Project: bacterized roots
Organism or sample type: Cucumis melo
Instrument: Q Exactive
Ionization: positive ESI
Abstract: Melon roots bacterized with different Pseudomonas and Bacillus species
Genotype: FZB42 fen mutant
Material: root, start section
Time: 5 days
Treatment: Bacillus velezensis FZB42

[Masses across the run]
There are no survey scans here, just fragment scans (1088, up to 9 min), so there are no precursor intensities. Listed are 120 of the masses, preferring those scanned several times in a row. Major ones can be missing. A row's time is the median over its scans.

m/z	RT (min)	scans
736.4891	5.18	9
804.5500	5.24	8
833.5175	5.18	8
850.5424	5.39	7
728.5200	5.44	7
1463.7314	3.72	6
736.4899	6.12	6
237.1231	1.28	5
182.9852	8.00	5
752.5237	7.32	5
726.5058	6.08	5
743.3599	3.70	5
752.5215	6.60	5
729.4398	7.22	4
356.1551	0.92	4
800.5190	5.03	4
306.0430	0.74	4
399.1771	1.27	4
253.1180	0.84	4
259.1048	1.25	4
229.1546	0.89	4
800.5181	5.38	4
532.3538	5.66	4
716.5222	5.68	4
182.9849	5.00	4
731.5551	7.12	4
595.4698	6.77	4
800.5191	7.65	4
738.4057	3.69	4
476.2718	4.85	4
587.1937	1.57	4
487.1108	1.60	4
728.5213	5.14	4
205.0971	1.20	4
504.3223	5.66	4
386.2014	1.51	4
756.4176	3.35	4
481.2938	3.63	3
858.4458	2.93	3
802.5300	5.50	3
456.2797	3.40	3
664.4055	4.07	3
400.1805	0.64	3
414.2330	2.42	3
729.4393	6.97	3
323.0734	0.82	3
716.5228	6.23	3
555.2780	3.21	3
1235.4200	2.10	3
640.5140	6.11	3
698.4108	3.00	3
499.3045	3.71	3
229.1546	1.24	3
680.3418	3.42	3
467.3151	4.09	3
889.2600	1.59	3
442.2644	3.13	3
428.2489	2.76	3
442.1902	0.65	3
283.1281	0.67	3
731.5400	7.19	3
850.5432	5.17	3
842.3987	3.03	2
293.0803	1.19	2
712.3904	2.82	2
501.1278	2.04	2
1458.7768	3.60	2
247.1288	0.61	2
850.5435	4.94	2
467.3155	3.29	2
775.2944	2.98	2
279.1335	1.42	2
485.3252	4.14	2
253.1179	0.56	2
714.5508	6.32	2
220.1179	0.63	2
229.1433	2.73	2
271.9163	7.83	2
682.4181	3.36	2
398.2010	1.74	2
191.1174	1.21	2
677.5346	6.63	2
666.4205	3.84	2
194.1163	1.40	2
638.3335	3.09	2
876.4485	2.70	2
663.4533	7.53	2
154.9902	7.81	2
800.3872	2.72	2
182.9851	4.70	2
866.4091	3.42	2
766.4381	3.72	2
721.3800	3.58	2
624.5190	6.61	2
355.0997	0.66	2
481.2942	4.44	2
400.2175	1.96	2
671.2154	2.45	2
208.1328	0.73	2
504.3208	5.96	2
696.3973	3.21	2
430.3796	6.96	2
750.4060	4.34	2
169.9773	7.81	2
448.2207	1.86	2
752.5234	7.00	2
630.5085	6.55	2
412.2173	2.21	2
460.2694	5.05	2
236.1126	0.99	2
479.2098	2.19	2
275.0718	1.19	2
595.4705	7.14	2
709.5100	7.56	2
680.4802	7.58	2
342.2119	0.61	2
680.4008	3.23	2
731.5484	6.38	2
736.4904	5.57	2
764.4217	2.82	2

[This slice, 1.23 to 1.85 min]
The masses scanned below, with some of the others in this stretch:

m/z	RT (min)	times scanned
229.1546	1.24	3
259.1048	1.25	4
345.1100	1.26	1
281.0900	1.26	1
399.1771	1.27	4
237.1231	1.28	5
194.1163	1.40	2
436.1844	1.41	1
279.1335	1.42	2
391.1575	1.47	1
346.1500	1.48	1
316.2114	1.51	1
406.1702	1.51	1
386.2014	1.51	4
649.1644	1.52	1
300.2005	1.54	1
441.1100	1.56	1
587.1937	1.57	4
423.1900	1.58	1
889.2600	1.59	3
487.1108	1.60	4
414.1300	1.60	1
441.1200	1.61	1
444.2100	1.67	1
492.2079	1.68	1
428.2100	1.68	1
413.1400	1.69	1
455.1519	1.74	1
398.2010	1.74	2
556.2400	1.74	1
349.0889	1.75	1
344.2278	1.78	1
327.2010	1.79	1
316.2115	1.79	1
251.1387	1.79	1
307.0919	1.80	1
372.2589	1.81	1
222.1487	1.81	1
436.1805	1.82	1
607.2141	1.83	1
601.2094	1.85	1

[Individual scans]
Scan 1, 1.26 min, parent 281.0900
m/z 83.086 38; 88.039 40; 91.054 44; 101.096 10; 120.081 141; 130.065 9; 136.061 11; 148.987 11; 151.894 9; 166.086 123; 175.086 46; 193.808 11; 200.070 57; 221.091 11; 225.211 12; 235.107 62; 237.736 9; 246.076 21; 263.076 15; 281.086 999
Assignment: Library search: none. No confident formula. By mass alone: 136.061 C5H6N5+, 130.065 C9H8N+, 120.081 C8H10N+, 101.096 C6H13O+, 91.054 C7H7+, 88.039 C3H6NO2+, 83.086 C6H11+. Often a marker: 120.081 (phenylalanine immonium), 91.054 (benzyl or tropylium); isomers are possible.

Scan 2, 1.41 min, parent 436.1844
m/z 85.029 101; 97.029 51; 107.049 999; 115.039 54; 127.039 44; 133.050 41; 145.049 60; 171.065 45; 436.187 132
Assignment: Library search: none. Tentative formulas, best first: C17H31N3O8P+ 0.14. By mass alone: 115.039 C5H7O3+, 107.049 C7H7O+, 97.029 C5H5O2+, 85.029 C4H5O2+.

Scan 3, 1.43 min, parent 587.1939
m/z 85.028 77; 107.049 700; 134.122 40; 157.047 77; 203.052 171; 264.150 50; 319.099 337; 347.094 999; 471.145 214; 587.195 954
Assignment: Likely formula C24H36O15 ([M+Na]+, ion C24H36NaO15+). Class: Organooxygen compounds.
Annotated peaks: 85.028 = C4H5O2+; 107.049 = C7H7O+; 157.047 = C5H10NaO4+; 203.052 = C6H12NaO6+; 319.099 = C11H20NaO9+; 347.094 = C12H20NaO10+; 471.145 = C19H28NaO12+; 587.195 = C24H36NaO15+ (precursor)

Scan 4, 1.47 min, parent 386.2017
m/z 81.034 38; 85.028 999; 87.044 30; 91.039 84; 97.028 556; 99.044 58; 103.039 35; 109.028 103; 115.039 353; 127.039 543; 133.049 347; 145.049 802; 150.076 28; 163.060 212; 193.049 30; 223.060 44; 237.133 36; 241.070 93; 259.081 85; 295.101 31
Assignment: Likely formula C15H28O10 ([M+NH4]+, ion C15H32NO10+).
Possible structures for C15H28O10 [M+NH4]+ (probability): CCCCOC1OC(COC2OCC(O)C(O)C2O)C(O)C(O)C1O (in silico) 0.07; CCC(C)OC1OC(COC2OCC(O)C(O)C2O)C(O)C(O)C1O (in silico) 0.05; CC(C)COC1OC(COC2OCC(O)C(O)C2O)C(O)C(O)C1O (in silico) 0.04; not listed 0.84
Annotated peaks: 85.028 = C4H5O2+; 91.039 = C3H7O3+; 97.028 = C5H5O2+; 99.044 = C5H7O2+; 109.028 = C6H5O2+; 115.039 = C5H7O3+; 127.039 = C6H7O3+; 133.049 = C5H9O4+; 145.049 = C6H9O4+; 163.060 = C6H11O5+

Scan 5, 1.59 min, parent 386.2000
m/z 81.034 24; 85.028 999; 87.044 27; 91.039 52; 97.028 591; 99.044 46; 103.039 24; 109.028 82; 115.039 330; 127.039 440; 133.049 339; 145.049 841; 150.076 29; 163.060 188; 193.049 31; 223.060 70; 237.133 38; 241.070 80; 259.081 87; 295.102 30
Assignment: Likely formula C15H28O10 ([M+NH4]+, ion C15H32NO10+).
Possible structures for C15H28O10 [M+NH4]+ (probability): CCCCOC1OC(COC2OCC(O)C(O)C2O)C(O)C(O)C1O (in silico) 0.07; CCC(C)OC1OC(COC2OCC(O)C(O)C2O)C(O)C(O)C1O (in silico) 0.05; CC(C)COC1OC(COC2OCC(O)C(O)C2O)C(O)C(O)C1O (in silico) 0.04; not listed 0.84
Annotated peaks: 85.028 = C4H5O2+; 91.039 = C3H7O3+; 97.028 = C5H5O2+; 99.044 = C5H7O2+; 109.028 = C6H5O2+; 115.039 = C5H7O3+; 127.039 = C6H7O3+; 133.049 = C5H9O4+; 145.049 = C6H9O4+; 163.060 = C6H11O5+

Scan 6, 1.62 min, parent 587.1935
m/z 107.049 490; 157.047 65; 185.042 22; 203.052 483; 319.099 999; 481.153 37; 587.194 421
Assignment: Likely formula C24H36O15 ([M+Na]+, ion C24H36NaO15+). Class: Fatty Acyls.
Possible structures for C24H36O15 [M+Na]+ (probability): CC(C)(OC1OC(CO)C(O)C(O)C1O)C(O)C(=O)OCc1ccc(OC2OC(CO)C(O)C(O)C2O)cc1 0.45; CC(C)(O)C(OC1OC(CO)C(O)C(O)C1O)C(=O)OCc1ccc(OC2OC(CO)C(O)C(O)C2O)cc1 (in silico) 0.03; not listed 0.52
Annotated peaks: 107.049 = C7H7O+; 157.047 = C5H10NaO4+; 203.052 = C6H12NaO6+; 319.099 = C11H20NaO9+; 587.194 = C24H36NaO15+ (precursor)

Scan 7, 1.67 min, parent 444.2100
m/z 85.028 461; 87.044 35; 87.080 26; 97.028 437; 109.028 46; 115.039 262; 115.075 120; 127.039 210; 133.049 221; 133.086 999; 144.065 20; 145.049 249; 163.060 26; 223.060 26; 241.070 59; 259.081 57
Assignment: Likely formula C17H30O12 ([M+NH4]+, ion C17H34NO12+). Class: Fatty Acyls.
Annotated peaks: 85.028 = C4H5O2+; 97.028 = C5H5O2+; 109.028 = C6H5O2+; 115.039 = C5H7O3+; 115.075 = C6H11O2+; 127.039 = C6H7O3+; 133.049 = C5H9O4+; 133.086 = C6H13O3+; 145.049 = C6H9O4+; 241.070 = C11H13O6+

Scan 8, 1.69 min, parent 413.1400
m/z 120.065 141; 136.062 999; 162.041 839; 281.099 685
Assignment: Level 2: N6-Threonylcarbamoyladenosine | C15H20N6O8 | [M+H]+ | CC(O)C(NC(=O)Nc1ncnc2c1ncn2C1OC(CO)C(O)C1O)C(=O)O. (Purine nucleosides).
Annotated peaks: 120.065 = C4H10NO3+ from *NC(C(=O)O)C(C)O; 136.062 = C5H6N5+ protonated adenine; 162.041 = C6H4N5O+; 281.099 = C10H13N6O4+ from *n1cnc2c(NC(=O)NC(C(=O)O)C(C)O)ncnc21

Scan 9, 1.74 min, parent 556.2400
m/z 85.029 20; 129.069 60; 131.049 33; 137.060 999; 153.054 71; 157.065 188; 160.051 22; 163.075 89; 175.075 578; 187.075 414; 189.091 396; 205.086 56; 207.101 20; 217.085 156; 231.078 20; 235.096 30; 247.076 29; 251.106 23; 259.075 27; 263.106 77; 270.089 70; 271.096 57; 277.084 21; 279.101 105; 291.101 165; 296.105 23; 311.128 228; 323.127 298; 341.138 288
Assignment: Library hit: COc1cc(C(O)C2COC(c3ccc(OC4OC(CO)C(O)C(O)C4O)c(OC)c3)C2CO)ccc1O; C26H34O12; [M+NH4]+. A positional isomer or stereoisomer could give the same spectrum. Compound class: Lignans, neolignans and related compounds > Lignan glycosides.
Annotated peaks: 137.060 = C8H9O2+; 153.054 = C8H9O3+; 157.065 = C11H9O+; 163.075 = C10H11O2+; 175.075 = C11H11O2+; 187.075 = C12H11O2+; 189.091 = C12H13O2+; 205.086 = C12H13O3+; 207.101 = C12H15O3+; 217.085 = C13H13O3+; 271.096 = C16H15O4+; 279.101 = C18H15O3+; 291.101 = C19H15O3+

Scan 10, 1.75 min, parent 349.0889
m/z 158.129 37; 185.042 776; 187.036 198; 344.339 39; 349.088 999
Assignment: Likely formula C15H18O8 ([M+Na]+, ion C15H18NaO8+).
Possible structures for C15H18O8 [M+Na]+ (probability): Coumaroyl Hexoside, O=C(C=Cc1ccc(O)cc1)OC1OC(CO)C(O)C(O)C1O 0.12; O=C(C=Cc1ccccc1O)OC1OC(CO)C(O)C(O)C1O 0.05; O=C(O)C=Cc1ccc(OC2OC(CO)C(O)C(O)C2O)cc1 0.03; not listed 0.80
Annotated peaks: 185.042 = C6H10NaO5+; 187.036 = C9H8NaO3+; 349.088 = C15H18NaO8+ (precursor)

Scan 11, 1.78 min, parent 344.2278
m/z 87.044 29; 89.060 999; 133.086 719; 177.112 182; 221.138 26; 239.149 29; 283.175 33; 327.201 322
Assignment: heptaethylene glycol, OCCOCCOCCOCCOCCOCCOCCO; C14H30O8, [M+NH4]+. No standard was run. Class: Organooxygen compounds.
Possible structures for C14H30O8 [M+NH4]+ (probability): heptaethylene glycol, OCCOCCOCCOCCOCCOCCOCCO 0.96; not listed 0.04
Annotated peaks: 89.060 = C4H9O2+ from *CCOCCO; 133.086 = C6H13O3+ from *CCOCCOCCO; 177.112 = C8H17O4+ from *CCOCCOCCOCCO; 327.201 = C14H31O8+ (loss of NH3)

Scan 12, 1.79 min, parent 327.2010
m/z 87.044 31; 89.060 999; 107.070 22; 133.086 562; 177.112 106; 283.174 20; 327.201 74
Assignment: Comes out with scan 11, and the two masses fit one molecule, C14H30O8, as [M+NH4]+ there and [M+H]+ here. That would make the ion C14H31O8+.
Annotated peaks: 89.060 = C4H9O2+; 133.086 = C6H13O3+; 177.112 = C8H17O4+; 327.201 = C14H31O8+ (precursor)

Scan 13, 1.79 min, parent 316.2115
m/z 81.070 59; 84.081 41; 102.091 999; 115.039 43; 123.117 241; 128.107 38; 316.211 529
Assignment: Likely formula C16H29NO5 ([M+H]+, ion C16H30NO5+). Class: Fatty Acyls.
Possible structures for C16H29NO5 [M+H]+ (probability): COC(=O)CCC(=O)OCCN1C(C)(C)CC(O)CC1(C)C 0.11; CC1(C)CC(OC(=O)CCCC(=O)O)CC(C)(C)N1CCO (in silico) 0.03; COC(=O)CCC(=O)OC1CC(C)(C)N(CCO)C(C)(C)C1 (in silico) 0.03; not listed 0.83
Annotated peaks: 81.070 = C6H9+; 84.081 = C5H10N+; 102.091 = C5H12NO+; 115.039 = C5H7O3+; 123.117 = C9H15+; 316.211 = C16H30NO5+ (precursor)

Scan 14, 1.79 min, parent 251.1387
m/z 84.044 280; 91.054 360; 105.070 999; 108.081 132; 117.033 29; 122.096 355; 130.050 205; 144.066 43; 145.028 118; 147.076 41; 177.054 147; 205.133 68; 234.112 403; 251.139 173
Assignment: Likely formula C13H18N2O3 ([M+H]+, ion C13H19N2O3+). Class: Carboxylic acids and derivatives.
Possible structures for C13H18N2O3 [M+H]+ (probability): 2-amino-5-oxo-5-(2-phenylethylamino)pentanoic acid, NC(CCC(=O)NCCc1ccccc1)C(=O)O (in silico) 0.23; not listed 0.77
Annotated peaks: 84.044 = C4H6NO+; 91.054 = C7H7+; 105.070 = C8H9+; 108.081 = C7H10N+; 122.096 = C8H12N+; 130.050 = C5H8NO3+; 144.066 = C6H10NO3+; 147.076 = C5H11N2O3+; 177.054 = C10H9O3+ (loss of C3H10N2); 205.133 = C12H17N2O+ (loss of CH2O2); 234.112 = C13H16NO3+ (loss of NH3); 251.139 = C13H19N2O3+ (precursor)

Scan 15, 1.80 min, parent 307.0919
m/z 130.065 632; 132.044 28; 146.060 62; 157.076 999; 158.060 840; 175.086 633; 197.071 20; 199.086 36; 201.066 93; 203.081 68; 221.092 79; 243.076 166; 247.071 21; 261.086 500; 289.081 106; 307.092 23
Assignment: Likely formula C14H14N2O6 ([M+H]+, ion C14H15N2O6+).
Annotated peaks: 130.065 = C9H8N+; 146.060 = C9H8NO+; 157.076 = C10H9N2+; 158.060 = C10H8NO+; 175.086 = C10H11N2O+; 201.066 = C11H9N2O2+; 203.081 = C11H11N2O2+; 221.092 = C11H13N2O3+ (loss of C3H2O3); 243.076 = C13H11N2O3+ (loss of CH2O2 + H2O); 261.086 = C13H13N2O4+ (loss of CH2O2); 289.081 = C14H13N2O5+ (loss of H2O); 307.092 = C14H15N2O6+ (precursor)

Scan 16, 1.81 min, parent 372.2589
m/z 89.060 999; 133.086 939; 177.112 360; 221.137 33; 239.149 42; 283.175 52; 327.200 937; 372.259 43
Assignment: Likely formula C16H34O8 ([M+NH4]+, ion C16H38NO8+). Class: Organooxygen compounds.
Possible structures for C16H34O8 [M+NH4]+ (probability): CCOCCOCCOCCOCCOCCOCCOCCO 0.20; not listed 0.80
Annotated peaks: 89.060 = C4H9O2+; 133.086 = C6H13O3+; 177.112 = C8H17O4+; 239.149 = C10H23O6+; 283.175 = C12H27O7+ (loss of C4H11NO); 327.200 = C14H31O8+ (loss of C2H7N); 372.259 = C16H38NO8+ (precursor)

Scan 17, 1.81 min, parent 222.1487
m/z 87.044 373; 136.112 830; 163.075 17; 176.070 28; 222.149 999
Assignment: The ion is C13H20NO2+.
Annotated peaks: 87.044 = C4H7O2+; 136.112 = C9H14N+ (loss of C4H6O2); 222.149 = C13H20NO2+ (precursor)

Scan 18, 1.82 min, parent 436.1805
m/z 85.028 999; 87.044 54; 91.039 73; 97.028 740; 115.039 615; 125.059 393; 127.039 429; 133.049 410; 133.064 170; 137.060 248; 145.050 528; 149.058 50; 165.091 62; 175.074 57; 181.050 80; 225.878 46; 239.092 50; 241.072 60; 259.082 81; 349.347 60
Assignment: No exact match. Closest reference: Palatinose, OCC1OC(OCC2OC(O)(CO)C(O)C2O)C(O)C(O)C1O ([M+NH4]+ 360.1500), shifted by +76.0313 (+C6H4). Likely C18H26O11, observed as [M+NH4]+. Treat the relationship as a lead only.
Annotated peaks: 85.028 = C4H5O2+; 87.044 = C4H7O2+; 91.039 = C3H7O3+; 97.028 = C5H5O2+; 115.039 = C5H7O3+; 127.039 = C6H7O3+; 133.064 = C9H9O+; 137.060 = C8H9O2+; 145.050 = C6H9O4+; 175.074 = C11H11O2+; 239.092 = C12H15O5+

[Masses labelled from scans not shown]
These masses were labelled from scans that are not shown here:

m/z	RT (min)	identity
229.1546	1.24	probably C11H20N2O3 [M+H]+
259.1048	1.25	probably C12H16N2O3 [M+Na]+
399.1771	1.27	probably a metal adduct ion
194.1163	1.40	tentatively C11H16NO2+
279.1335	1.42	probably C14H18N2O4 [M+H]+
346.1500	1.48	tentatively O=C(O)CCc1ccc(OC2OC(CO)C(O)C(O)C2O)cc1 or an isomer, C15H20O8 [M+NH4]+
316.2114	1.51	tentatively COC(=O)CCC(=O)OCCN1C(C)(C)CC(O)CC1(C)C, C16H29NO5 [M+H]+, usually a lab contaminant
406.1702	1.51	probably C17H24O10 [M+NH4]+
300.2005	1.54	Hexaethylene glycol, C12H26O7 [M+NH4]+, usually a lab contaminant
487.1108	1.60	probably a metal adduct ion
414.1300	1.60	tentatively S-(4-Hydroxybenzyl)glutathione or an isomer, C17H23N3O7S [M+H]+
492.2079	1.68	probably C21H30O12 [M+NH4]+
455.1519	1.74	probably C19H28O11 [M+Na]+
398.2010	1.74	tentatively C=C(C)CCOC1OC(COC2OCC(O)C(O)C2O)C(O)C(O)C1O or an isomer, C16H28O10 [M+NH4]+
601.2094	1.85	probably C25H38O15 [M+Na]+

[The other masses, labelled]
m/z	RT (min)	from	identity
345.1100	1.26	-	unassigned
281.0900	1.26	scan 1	unassigned
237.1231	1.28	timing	probably [M+H]+ of the molecule that gives 259.1048 (C12H16N2O3)
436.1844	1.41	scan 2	unassigned
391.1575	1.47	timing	probably [M+Na]+ of the molecule that gives 386.2014 (C15H28O10)
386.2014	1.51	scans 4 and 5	probably C15H28O10 [M+NH4]+
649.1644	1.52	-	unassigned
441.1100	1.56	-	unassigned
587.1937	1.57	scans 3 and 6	probably C24H36O15 [M+Na]+
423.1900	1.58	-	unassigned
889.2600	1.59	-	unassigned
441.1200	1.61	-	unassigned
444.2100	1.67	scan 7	probably C17H30O12 [M+NH4]+
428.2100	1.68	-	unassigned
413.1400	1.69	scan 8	putatively N6-Threonylcarbamoyladenosine, C15H20N6O8 [M+H]+
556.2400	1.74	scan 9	putatively COc1cc(C(O)C2COC(c3ccc(OC4OC(CO)C(O)C(O)C4O)c(OC)c3)C2CO)ccc1O or an isomer, C26H34O12 [M+NH4]+
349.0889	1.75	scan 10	probably C15H18O8 [M+Na]+
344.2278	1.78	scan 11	heptaethylene glycol, C14H30O8 [M+NH4]+, usually a lab contaminant
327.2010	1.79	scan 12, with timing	probably [M+H]+ of the molecule that gives 344.2278 (heptaethylene glycol), usually a lab contaminant
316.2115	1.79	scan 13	probably C16H29NO5 [M+H]+
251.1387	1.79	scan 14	probably C13H18N2O3 [M+H]+
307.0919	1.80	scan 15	probably C14H14N2O6 [M+H]+
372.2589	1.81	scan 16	probably C16H34O8 [M+NH4]+
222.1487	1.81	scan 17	C13H20NO2+
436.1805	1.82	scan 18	probably C18H26O11 [M+NH4]+
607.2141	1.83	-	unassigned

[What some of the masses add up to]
- At 1.25 min, 2 masses probably come from one molecule, C12H16N2O3: 259.1048 [M+Na]+ and 237.1231 [M+H]+.
- At 1.51 min, 2 masses probably come from one molecule, C15H28O10: 386.2014 [M+NH4]+ and 391.1575 [M+Na]+.
- At 1.78 min, 2 masses probably come from one molecule, heptaethylene glycol (C14H30O8), usually a lab contaminant: 344.2278 [M+NH4]+ and 327.2010 [M+H]+.